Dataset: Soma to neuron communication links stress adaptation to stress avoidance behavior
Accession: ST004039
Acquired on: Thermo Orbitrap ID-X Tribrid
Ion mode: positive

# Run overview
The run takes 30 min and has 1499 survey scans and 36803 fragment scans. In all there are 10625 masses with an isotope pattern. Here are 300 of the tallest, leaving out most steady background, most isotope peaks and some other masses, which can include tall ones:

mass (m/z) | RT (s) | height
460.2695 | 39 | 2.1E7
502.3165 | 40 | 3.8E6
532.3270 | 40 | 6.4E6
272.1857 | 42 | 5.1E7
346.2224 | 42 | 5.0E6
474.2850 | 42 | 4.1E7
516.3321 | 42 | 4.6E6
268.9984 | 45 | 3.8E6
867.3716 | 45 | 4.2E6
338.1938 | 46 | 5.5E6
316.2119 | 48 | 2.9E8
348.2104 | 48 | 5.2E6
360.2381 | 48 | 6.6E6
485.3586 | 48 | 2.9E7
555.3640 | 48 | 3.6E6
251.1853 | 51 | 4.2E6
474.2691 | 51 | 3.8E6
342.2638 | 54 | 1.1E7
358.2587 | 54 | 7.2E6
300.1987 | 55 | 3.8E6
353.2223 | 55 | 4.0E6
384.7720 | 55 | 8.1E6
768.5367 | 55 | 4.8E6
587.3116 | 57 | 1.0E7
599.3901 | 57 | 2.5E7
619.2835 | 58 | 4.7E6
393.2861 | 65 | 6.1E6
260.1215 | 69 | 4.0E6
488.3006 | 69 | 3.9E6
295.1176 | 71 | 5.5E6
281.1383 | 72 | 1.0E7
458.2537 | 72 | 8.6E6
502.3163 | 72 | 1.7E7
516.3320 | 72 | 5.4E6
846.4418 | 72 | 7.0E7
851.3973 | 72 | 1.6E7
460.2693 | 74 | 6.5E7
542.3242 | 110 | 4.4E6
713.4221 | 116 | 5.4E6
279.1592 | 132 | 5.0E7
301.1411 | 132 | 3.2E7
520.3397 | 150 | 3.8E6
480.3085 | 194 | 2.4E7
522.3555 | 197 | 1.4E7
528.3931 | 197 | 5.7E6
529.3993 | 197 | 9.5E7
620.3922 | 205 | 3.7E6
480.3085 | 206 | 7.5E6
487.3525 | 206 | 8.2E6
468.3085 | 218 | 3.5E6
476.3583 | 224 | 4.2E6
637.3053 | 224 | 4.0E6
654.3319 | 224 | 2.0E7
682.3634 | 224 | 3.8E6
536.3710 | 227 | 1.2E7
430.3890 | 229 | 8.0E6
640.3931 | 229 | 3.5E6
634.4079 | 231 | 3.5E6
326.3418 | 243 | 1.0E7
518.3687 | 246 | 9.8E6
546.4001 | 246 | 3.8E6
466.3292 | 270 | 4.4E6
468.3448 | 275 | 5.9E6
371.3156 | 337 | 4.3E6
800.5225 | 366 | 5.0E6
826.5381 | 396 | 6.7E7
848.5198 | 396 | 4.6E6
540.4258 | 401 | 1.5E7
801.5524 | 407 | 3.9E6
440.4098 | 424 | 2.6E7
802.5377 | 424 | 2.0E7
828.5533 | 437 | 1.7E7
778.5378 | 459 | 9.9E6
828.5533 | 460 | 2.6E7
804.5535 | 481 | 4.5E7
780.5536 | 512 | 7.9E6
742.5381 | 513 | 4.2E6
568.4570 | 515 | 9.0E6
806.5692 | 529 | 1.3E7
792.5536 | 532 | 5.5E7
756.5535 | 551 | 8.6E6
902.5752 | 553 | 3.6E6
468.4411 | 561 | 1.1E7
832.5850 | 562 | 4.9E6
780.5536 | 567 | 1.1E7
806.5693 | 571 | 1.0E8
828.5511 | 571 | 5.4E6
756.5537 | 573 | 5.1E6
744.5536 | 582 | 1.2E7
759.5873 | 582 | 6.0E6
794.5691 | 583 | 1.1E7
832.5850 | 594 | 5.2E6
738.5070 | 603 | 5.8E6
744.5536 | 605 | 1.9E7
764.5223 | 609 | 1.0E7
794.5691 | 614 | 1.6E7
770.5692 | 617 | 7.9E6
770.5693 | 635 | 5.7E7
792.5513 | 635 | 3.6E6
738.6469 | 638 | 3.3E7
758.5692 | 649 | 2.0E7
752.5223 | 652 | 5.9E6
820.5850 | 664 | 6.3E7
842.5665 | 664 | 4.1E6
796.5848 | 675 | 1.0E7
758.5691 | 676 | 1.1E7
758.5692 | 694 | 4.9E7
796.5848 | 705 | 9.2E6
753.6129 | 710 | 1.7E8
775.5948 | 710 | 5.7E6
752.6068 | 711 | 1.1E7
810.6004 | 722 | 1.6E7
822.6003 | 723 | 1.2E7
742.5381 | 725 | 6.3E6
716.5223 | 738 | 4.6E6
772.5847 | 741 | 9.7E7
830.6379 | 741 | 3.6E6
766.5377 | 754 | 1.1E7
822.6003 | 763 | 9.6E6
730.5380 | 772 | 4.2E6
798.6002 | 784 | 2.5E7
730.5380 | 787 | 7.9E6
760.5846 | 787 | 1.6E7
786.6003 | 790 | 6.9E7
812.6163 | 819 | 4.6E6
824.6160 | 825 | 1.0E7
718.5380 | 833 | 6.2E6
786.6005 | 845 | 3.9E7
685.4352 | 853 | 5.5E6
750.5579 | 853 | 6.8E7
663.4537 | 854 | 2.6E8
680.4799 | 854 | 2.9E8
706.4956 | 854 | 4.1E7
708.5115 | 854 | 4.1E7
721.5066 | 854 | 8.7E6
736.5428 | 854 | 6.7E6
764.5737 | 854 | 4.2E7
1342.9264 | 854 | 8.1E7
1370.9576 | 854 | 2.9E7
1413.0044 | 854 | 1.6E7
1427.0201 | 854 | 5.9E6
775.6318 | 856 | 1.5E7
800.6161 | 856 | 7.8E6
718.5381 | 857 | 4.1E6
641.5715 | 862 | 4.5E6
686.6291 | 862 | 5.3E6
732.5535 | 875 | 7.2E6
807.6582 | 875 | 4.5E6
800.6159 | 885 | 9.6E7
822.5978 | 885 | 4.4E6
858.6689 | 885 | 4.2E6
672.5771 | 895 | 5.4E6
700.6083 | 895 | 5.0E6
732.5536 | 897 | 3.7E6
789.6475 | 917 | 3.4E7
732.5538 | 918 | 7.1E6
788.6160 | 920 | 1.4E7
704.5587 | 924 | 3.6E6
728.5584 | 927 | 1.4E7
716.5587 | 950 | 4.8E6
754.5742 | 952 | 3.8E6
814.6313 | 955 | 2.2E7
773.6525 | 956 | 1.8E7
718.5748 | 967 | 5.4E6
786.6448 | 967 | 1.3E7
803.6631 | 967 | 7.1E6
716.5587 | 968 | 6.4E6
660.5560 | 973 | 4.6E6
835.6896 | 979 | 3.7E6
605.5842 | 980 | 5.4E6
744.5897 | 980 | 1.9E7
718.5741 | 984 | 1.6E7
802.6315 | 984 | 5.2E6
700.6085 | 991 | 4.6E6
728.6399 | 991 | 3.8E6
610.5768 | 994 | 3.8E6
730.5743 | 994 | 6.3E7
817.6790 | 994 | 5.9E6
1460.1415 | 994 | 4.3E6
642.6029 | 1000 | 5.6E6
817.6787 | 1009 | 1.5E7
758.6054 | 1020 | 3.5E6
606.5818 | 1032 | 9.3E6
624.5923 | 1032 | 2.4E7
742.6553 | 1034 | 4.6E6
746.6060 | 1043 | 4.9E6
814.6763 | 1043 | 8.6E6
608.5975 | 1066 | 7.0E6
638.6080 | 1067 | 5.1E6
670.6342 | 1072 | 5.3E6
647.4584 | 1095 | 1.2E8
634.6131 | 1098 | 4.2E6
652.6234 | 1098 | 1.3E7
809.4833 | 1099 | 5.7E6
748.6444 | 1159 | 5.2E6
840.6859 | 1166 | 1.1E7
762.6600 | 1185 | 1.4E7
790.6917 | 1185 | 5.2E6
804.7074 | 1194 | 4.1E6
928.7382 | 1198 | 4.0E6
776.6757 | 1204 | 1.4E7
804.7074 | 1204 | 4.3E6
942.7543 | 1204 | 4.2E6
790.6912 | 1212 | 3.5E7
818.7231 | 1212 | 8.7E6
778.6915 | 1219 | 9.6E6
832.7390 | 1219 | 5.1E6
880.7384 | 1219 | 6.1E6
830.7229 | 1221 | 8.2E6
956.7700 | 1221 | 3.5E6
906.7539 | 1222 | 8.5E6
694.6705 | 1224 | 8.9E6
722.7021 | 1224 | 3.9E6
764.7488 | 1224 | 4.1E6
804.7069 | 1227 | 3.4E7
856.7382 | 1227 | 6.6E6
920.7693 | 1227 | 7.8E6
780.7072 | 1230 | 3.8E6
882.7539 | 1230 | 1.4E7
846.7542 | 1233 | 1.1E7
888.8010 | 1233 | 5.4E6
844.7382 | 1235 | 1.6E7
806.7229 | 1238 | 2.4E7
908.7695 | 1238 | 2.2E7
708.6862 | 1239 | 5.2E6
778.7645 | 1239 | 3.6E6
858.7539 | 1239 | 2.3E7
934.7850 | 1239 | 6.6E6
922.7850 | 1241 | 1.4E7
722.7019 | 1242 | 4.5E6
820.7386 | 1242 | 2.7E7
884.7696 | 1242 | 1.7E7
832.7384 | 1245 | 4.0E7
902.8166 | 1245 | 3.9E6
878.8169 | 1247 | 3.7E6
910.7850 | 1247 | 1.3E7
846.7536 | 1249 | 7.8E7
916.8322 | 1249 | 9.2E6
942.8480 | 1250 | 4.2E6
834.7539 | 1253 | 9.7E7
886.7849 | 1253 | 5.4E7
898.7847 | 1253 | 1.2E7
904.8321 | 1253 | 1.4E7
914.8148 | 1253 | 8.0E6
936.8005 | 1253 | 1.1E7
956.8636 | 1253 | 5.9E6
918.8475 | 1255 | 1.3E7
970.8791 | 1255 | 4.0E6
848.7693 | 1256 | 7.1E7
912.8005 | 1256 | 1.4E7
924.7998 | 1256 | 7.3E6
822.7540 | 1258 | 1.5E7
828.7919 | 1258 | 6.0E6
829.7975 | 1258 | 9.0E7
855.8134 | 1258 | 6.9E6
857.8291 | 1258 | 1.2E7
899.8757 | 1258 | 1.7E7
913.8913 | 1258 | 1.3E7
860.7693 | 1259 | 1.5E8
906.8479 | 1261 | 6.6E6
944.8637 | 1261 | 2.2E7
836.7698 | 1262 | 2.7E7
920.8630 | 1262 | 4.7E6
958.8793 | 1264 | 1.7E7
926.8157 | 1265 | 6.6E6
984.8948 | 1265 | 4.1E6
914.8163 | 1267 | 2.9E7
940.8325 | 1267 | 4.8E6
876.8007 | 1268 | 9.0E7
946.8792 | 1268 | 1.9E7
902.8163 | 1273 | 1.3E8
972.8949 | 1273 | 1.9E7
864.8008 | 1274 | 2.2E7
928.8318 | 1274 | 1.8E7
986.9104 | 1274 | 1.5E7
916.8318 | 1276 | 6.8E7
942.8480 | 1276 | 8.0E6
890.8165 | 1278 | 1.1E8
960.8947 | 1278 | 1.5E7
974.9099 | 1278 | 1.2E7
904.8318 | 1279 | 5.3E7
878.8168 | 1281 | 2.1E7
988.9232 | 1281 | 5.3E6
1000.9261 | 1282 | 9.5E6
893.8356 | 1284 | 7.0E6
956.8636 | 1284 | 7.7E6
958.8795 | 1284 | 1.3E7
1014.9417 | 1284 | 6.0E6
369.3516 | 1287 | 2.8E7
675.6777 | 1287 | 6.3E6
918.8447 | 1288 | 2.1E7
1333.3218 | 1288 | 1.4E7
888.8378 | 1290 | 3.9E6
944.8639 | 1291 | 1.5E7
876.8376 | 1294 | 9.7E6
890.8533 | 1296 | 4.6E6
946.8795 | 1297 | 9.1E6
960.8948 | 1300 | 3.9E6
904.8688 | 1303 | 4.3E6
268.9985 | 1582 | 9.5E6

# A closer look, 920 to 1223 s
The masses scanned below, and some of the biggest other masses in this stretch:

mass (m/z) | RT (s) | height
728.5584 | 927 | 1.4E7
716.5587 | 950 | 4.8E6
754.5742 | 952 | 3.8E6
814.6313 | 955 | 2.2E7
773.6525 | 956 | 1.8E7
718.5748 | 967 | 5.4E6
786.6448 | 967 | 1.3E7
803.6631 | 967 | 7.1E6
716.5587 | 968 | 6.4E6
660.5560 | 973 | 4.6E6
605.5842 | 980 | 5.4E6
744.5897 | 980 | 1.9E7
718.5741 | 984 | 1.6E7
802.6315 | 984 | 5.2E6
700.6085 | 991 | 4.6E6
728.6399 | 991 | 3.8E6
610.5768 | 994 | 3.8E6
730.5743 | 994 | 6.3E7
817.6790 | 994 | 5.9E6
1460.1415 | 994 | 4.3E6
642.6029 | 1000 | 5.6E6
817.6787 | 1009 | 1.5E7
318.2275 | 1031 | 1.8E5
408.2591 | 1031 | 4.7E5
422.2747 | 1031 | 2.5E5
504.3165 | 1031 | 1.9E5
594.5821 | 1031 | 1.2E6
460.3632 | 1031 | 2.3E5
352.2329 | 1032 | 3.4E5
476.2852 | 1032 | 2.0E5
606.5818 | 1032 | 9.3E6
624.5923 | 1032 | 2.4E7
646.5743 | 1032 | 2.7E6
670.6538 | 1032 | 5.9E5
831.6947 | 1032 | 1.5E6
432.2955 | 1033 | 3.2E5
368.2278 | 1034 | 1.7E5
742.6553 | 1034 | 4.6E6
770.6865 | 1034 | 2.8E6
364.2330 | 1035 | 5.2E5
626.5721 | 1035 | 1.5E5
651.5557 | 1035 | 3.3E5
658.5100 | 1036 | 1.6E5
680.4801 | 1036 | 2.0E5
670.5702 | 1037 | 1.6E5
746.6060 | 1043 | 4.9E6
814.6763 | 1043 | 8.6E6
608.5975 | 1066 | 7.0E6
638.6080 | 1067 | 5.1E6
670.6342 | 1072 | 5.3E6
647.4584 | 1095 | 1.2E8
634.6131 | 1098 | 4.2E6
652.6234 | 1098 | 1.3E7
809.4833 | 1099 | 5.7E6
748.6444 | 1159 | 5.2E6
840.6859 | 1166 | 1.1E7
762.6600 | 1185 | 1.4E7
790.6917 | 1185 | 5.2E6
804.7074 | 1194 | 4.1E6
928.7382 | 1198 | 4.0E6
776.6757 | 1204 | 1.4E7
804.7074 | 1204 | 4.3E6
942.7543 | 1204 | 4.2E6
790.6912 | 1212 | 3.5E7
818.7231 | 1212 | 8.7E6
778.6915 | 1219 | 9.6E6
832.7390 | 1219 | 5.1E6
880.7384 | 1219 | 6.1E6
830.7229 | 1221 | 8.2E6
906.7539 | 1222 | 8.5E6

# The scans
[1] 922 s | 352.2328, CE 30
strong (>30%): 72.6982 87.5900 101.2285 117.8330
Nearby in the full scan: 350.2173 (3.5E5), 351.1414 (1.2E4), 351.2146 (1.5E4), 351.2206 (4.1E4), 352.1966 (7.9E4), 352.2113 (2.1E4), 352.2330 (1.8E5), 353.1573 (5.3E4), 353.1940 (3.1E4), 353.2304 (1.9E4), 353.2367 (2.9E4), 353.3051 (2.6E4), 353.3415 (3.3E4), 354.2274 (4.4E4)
Tentative composition C16H34NO7+. This ion alone may not settle the call. Some main peaks are unassigned, so the spectrum may be mixed.

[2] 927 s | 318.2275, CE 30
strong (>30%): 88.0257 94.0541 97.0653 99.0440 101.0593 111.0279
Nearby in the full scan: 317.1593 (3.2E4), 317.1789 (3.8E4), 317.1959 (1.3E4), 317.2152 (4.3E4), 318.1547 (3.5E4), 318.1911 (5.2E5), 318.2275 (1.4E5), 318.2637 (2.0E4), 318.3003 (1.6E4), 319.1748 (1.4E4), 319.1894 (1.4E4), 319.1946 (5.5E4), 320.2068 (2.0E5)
Tentative composition C16H32NO5+. A better scan would help confirm this. The spectrum may be mixed.
Peak formulas, by exact mass: 97.0653 C6H9O+; 99.0440 C5H7O2+; 101.0593 C5H9O2+; 111.0279 C2H7O5+

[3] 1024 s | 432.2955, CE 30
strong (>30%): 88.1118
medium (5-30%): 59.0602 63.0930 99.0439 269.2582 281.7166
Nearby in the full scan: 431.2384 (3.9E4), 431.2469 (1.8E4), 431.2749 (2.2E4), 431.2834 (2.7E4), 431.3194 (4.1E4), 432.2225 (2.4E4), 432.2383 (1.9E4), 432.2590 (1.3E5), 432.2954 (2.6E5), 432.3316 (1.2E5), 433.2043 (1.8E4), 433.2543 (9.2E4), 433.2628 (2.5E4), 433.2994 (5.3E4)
Tentative composition C22H42NO7+. A better scan would help confirm this. The spectrum may be mixed.
Peak formulas, by exact mass: 88.1118 C5H14N+; 99.0439 C5H7O2+

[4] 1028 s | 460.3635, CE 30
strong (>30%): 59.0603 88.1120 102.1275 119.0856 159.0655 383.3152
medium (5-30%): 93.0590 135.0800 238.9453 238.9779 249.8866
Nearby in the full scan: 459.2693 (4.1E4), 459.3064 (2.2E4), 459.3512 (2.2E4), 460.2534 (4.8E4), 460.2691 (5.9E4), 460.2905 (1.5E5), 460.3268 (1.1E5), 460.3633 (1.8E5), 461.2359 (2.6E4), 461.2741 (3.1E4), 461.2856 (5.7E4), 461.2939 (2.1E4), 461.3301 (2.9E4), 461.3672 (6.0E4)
Tentative composition C25H50NO6+. The spectrum may be mixed.
Peak formulas, by exact mass: 119.0856 C9H11+; 135.0800 C9H11O+; 159.0655 C7H11O4+; 383.3152 C23H43O4+

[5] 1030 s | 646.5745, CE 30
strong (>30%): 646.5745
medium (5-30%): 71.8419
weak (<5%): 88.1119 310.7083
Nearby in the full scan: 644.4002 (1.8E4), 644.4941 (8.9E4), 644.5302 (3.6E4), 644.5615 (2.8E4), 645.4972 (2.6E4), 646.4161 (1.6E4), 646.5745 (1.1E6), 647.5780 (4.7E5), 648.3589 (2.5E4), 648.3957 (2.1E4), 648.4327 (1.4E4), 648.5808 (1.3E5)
Ion formula C39H77NNaO4+; adduct and structure open. This ion alone may not settle the call.

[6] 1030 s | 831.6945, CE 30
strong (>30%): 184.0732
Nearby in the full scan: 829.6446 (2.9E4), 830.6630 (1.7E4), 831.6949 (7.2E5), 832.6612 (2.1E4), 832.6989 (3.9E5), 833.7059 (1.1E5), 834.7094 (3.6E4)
C47H96N2O7P+; most likely C47H95N2O7P as [M+H]+. No structure assigned.
Peak formulas, by exact mass: 184.0732 C5H15NO4P+

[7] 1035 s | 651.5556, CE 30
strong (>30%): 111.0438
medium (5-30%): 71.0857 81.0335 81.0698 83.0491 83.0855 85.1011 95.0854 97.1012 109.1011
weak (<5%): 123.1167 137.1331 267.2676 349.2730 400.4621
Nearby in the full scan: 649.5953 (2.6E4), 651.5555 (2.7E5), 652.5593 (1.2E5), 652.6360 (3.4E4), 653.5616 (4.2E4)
Ion formula C40H75O6+; adduct and structure open.
Peak formulas, by exact mass: 71.0857 C5H11+; 81.0335 C5H5O+; 81.0698 C6H9+; 83.0491 C5H7O+; 83.0855 C6H11+; 85.1011 C6H13+; 95.0854 C7H11+; 97.1012 C7H13+; 109.1011 C8H13+; 111.0438 C6H7O2+; 123.1167 C9H15+; 137.1331 C10H17+; 267.2676 C18H35O+; 349.2730 C22H37O3+

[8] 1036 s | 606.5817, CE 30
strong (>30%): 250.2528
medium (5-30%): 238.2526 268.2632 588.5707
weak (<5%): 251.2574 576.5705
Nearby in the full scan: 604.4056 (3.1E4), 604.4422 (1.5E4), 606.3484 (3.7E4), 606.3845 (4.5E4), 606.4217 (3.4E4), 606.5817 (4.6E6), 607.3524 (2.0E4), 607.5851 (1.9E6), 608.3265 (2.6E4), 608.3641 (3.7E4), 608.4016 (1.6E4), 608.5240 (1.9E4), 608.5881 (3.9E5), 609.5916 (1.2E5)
[M+H]+ of Cer 39:2;O2, C39H75NO3.
Peak formulas, by exact mass: 238.2526 C16H32N+; 250.2528 C17H32N+; 268.2632 C17H34NO+; 588.5707 C39H74NO2+

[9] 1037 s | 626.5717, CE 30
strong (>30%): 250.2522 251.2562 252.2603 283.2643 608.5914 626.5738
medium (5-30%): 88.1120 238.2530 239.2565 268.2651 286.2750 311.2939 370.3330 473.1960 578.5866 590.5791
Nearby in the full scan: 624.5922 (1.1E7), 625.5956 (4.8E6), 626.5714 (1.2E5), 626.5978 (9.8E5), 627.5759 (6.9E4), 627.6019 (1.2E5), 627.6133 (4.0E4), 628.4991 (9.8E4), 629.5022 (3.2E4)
Ion formula C38H76NO5+; adduct and structure open. A better scan would help confirm this. The spectrum may be mixed.

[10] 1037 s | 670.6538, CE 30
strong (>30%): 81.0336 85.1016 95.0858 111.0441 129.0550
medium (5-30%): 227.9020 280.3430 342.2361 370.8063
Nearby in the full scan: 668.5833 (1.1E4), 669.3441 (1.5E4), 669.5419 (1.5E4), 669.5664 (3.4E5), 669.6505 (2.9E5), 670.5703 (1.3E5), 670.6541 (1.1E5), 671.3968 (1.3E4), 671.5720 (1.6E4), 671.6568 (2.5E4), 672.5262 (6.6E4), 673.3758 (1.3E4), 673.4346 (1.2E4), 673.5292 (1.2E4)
Tentatively the lipid Cer 41:1;O3 (C41H81NO4, [M+NH4]+). The selected precursor is its M+1 isotope peak. The spectrum may be mixed.

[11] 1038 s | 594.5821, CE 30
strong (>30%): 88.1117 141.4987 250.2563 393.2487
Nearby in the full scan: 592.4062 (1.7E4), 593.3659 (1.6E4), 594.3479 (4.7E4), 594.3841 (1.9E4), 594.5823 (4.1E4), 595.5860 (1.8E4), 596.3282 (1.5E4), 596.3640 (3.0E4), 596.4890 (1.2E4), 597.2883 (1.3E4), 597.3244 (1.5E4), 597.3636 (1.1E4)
Tentatively the lipid Cer 38:1;O2 (C38H75NO3, [M+H]+). Some main peaks are unassigned, so the spectrum may be mixed. The spectrum may be mixed.

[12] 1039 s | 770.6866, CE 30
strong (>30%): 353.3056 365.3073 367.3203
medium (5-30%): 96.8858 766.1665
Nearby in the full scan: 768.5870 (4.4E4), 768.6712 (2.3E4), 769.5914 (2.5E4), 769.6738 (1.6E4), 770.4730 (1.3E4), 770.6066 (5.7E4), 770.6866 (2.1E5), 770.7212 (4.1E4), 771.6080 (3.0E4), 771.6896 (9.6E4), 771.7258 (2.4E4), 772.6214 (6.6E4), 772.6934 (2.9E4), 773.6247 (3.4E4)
Tentative composition C46H92NO7+. A better scan would help confirm this.

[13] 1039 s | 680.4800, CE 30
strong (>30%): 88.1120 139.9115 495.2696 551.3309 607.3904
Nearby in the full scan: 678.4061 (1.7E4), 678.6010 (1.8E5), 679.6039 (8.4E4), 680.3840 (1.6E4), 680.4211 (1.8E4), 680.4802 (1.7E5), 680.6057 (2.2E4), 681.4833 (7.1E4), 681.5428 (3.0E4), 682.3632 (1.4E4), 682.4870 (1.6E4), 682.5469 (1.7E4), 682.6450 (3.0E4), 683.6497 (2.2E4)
Tentative composition C42H67NO4P+.

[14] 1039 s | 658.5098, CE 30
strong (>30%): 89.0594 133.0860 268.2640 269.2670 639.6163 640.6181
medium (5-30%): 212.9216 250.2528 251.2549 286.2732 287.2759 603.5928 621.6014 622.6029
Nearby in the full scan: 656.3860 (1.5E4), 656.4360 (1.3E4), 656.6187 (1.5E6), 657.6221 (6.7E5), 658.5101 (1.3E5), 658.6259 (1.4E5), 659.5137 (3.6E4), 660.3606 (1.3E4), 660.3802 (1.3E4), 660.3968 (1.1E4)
Tentative composition C33H72NO11+. A better scan would help confirm this. Some main peaks are unassigned, so the spectrum may be mixed. The spectrum may be mixed.

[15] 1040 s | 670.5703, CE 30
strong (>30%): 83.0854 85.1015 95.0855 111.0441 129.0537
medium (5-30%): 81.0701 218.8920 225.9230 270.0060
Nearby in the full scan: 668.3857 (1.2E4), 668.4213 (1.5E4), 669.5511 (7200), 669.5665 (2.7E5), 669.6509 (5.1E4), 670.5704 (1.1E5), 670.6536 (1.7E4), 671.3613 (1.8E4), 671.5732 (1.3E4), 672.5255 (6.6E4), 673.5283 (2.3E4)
C40H77O7+; most likely C40H76O7 as [M+H]+. No structure assigned. The selected precursor is its M+1 isotope peak.

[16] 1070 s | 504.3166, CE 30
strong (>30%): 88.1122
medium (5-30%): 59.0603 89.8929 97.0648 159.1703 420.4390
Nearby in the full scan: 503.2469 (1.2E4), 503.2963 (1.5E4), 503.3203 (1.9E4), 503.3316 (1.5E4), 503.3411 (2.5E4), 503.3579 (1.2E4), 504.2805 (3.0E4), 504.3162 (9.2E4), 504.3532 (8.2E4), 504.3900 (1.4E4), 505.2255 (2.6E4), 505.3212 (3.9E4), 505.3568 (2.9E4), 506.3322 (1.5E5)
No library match. No confident formula. Small ions: 97.0648 C6H9O+, 88.1122 C5H14N+, 59.0603 C2H7N2+. The spectrum may be mixed.

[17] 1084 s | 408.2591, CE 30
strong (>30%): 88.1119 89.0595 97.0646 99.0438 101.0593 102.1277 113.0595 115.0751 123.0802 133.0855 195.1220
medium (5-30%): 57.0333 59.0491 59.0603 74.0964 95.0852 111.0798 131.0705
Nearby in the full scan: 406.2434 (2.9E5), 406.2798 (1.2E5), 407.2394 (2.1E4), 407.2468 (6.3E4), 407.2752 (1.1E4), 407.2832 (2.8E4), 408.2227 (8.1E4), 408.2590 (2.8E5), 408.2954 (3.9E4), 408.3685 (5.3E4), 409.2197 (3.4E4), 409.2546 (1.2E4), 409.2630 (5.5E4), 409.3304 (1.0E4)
Tentative composition C19H38NO8+.
Peak formulas, by exact mass: 57.0333 C3H5O+; 59.0491 C3H7O+; 74.0964 C4H12N+; 88.1119 C5H14N+; 89.0595 C4H9O2+; 95.0852 C7H11+; 97.0646 C6H9O+; 99.0438 C5H7O2+; 101.0593 C5H9O2+; 102.1277 C6H16N+; 111.0798 C7H11O+; 113.0595 C6H9O2+; 115.0751 C6H11O2+; 123.0802 C8H11O+; 131.0705 C6H11O3+; 133.0855 C6H13O3+; 195.1220 C8H19O5+

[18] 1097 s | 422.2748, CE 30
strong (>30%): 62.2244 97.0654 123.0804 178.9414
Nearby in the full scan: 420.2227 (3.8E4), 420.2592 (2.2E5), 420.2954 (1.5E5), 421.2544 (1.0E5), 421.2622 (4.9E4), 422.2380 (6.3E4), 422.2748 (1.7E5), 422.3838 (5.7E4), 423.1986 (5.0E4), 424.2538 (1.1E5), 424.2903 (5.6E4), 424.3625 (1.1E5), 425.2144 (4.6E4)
Tentative composition C20H40NO8+. This ion alone may not settle the call.
Peak formulas, by exact mass: 97.0654 C6H9O+; 123.0804 C8H11O+

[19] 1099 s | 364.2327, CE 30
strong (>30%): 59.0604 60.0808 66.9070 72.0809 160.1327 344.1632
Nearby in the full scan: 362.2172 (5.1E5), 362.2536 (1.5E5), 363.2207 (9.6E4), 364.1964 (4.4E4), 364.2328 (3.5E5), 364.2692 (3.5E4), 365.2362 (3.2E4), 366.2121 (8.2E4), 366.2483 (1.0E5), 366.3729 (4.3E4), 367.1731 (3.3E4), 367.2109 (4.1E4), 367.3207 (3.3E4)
Tentative composition C17H34NO7+. This ion alone may not settle the call. Some main peaks are unassigned, so the spectrum may be mixed.

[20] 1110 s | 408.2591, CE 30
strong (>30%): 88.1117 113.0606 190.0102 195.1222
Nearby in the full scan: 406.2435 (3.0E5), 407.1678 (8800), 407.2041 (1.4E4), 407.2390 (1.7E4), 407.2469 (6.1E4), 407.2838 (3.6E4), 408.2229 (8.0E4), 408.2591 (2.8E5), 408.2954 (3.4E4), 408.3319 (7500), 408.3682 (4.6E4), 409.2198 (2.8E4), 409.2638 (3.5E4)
Tentative composition C19H38NO8+. A better scan would help confirm this.
Peak formulas, by exact mass: 88.1117 C5H14N+; 190.0102 C6H6O7+•; 195.1222 C8H19O5+

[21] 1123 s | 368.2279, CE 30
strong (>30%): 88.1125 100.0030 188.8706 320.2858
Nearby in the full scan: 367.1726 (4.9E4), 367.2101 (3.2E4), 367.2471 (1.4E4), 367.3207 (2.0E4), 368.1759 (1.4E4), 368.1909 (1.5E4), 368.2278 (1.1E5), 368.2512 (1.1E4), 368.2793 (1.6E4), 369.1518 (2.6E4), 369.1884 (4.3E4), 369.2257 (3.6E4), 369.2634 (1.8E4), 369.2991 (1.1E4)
Ion formula C16H34NO8+; adduct and structure open. This ion alone may not settle the call.
Peak formulas, by exact mass: 88.1125 C5H14N+; 100.0030 C3H2NO3+

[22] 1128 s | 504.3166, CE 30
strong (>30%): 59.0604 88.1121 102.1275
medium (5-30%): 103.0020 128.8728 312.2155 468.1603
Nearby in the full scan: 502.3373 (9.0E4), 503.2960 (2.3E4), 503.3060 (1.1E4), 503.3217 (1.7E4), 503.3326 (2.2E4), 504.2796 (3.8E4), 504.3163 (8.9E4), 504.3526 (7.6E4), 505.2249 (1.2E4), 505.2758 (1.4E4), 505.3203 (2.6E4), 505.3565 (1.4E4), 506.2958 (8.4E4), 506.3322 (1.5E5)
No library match. No confident formula. Small ions: 103.0020 C3H3O4+, 102.1275 C6H16N+, 88.1121 C5H14N+, 59.0604 C2H7N2+. The spectrum may be mixed.

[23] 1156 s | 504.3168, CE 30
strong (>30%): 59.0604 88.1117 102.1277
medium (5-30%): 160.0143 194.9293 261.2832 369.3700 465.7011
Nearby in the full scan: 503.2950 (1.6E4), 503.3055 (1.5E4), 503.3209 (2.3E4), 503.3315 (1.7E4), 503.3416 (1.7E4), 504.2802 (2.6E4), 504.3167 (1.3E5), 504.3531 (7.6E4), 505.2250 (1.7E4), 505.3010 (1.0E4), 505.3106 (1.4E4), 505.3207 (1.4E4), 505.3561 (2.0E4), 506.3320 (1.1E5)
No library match. No confident formula. Small ions: 102.1277 C6H16N+, 88.1117 C5H14N+, 59.0604 C2H7N2+.

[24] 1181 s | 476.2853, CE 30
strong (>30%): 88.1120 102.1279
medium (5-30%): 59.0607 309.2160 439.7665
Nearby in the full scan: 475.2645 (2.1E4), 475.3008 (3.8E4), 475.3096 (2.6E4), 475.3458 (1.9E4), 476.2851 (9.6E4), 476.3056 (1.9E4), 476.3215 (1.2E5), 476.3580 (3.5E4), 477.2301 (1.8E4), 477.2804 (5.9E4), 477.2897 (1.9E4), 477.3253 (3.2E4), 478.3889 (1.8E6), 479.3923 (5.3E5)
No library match. No confident formula. Small ions: 102.1279 C6H16N+, 88.1120 C5H14N+, 59.0607 C2H7N2+. The spectrum may be mixed.

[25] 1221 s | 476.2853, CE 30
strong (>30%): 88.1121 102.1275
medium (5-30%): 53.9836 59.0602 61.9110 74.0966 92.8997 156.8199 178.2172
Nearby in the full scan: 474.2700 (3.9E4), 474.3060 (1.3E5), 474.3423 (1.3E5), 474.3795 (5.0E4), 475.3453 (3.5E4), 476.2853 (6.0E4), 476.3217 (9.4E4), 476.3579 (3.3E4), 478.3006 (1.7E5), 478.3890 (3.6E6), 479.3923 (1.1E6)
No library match. Candidate ion formulas, none certain: C23H42NO9+ 0.42. Small ions: 102.1275 C6H16N+, 88.1121 C5H14N+, 74.0966 C4H12N+, 59.0602 C2H7N2+. The spectrum may be mixed.

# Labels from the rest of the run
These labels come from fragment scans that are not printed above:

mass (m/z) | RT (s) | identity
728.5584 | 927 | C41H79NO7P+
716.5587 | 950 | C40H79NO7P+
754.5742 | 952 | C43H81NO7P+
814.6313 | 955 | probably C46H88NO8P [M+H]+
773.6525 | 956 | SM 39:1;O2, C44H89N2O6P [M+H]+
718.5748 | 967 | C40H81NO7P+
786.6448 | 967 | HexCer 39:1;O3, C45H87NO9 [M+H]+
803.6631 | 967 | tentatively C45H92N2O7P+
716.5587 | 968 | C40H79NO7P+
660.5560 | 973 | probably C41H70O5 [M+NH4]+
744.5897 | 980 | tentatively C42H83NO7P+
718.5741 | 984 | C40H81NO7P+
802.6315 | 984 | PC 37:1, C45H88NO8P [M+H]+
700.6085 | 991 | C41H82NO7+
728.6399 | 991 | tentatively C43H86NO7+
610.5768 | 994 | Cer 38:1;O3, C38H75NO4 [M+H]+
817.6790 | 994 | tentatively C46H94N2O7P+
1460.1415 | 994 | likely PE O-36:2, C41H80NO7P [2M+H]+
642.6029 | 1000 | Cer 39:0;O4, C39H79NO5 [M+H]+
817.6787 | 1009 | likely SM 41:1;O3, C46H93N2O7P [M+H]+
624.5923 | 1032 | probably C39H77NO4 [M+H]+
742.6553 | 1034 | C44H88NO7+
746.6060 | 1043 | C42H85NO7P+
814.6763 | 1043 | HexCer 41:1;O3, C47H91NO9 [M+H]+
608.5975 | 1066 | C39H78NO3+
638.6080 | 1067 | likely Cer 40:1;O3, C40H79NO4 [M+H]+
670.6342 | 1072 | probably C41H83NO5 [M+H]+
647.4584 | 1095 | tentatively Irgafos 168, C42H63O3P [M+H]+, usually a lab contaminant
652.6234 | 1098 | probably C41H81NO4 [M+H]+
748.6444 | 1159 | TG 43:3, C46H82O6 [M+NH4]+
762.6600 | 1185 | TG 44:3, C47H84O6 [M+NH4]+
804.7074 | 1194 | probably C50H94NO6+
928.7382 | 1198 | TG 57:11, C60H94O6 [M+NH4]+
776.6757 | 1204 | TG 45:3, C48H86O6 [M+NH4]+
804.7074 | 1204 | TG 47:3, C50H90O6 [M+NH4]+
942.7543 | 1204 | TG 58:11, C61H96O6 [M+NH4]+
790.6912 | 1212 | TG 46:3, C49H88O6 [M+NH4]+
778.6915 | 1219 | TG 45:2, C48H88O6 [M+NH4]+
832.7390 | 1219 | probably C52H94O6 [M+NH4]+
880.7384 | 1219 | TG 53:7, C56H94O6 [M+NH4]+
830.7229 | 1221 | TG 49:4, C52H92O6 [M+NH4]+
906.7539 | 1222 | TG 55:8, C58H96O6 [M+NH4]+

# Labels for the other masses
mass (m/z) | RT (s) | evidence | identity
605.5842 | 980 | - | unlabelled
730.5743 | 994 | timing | probably [M+H]+ of the molecule that gives 1460.1415 (likely PE O-36:2)
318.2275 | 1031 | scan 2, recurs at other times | tentatively C16H32NO5+ (the spectrum may be mixed) (perhaps background, or a peak's tail)
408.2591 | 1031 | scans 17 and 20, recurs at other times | tentatively C19H38NO8+ (perhaps background, or a peak's tail)
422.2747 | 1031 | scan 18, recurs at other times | tentatively C20H40NO8+ (perhaps background, or a peak's tail)
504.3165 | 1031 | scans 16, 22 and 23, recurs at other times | unlabelled (perhaps background, or a peak's tail)
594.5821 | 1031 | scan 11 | tentatively Cer 38:1;O2, C38H75NO3 [M+H]+ (the spectrum may be mixed)
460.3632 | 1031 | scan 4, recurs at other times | tentatively C25H50NO6+ (the spectrum may be mixed) (perhaps background, or a peak's tail)
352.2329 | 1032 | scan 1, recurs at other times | tentatively C16H34NO7+ (the spectrum may be mixed) (perhaps background, or a peak's tail)
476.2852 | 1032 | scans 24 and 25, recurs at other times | unlabelled (perhaps background, or a peak's tail)
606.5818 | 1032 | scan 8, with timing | Cer 39:2;O2, C39H75NO3 [M+H]+, though it may just be [M+H-H2O]+ of the molecule that gives 624.5923 (C39H77NO4)
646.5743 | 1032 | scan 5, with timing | probably [M+Na]+ of the molecule that gives 624.5923 (C39H77NO4)
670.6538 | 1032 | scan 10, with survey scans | probably an isotope peak of 669.6503
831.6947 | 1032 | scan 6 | probably C47H95N2O7P [M+H]+
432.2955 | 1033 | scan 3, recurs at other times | tentatively C22H42NO7+ (the spectrum may be mixed) (perhaps background, or a peak's tail)
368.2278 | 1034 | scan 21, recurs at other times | probably C16H34NO8+ (perhaps background, or a peak's tail)
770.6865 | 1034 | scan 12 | tentatively C46H92NO7+
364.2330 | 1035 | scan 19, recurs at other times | tentatively C17H34NO7+ (the spectrum may be mixed) (perhaps background, or a peak's tail)
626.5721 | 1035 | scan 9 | probably C38H76NO5+ (the spectrum may be mixed)
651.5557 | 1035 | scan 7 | C40H75O6+
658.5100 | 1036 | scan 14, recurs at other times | tentatively C33H72NO11+ (the spectrum may be mixed) (perhaps background, or a peak's tail)
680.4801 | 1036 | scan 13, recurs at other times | tentatively C42H67NO4P+ (perhaps background, or a peak's tail)
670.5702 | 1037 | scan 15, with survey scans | probably an isotope peak of 669.5665
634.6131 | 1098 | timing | probably [M+H-H2O]+ of the molecule that gives 652.6234 (C41H81NO4)
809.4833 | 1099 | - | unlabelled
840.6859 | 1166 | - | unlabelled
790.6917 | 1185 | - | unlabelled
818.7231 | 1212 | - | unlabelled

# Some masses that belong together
- At 994 s, 2 masses probably come from one molecule, likely PE O-36:2 (C41H80NO7P): 1460.1415 [2M+H]+ and 730.5743 [M+H]+.
- At 1032 s, 2 masses probably come from one molecule, C39H77NO4: 624.5923 [M+H]+ and 646.5743 [M+Na]+.
- At 1098 s, 2 masses probably come from one molecule, C41H81NO4: 652.6234 [M+H]+ and 634.6131 [M+H-H2O]+.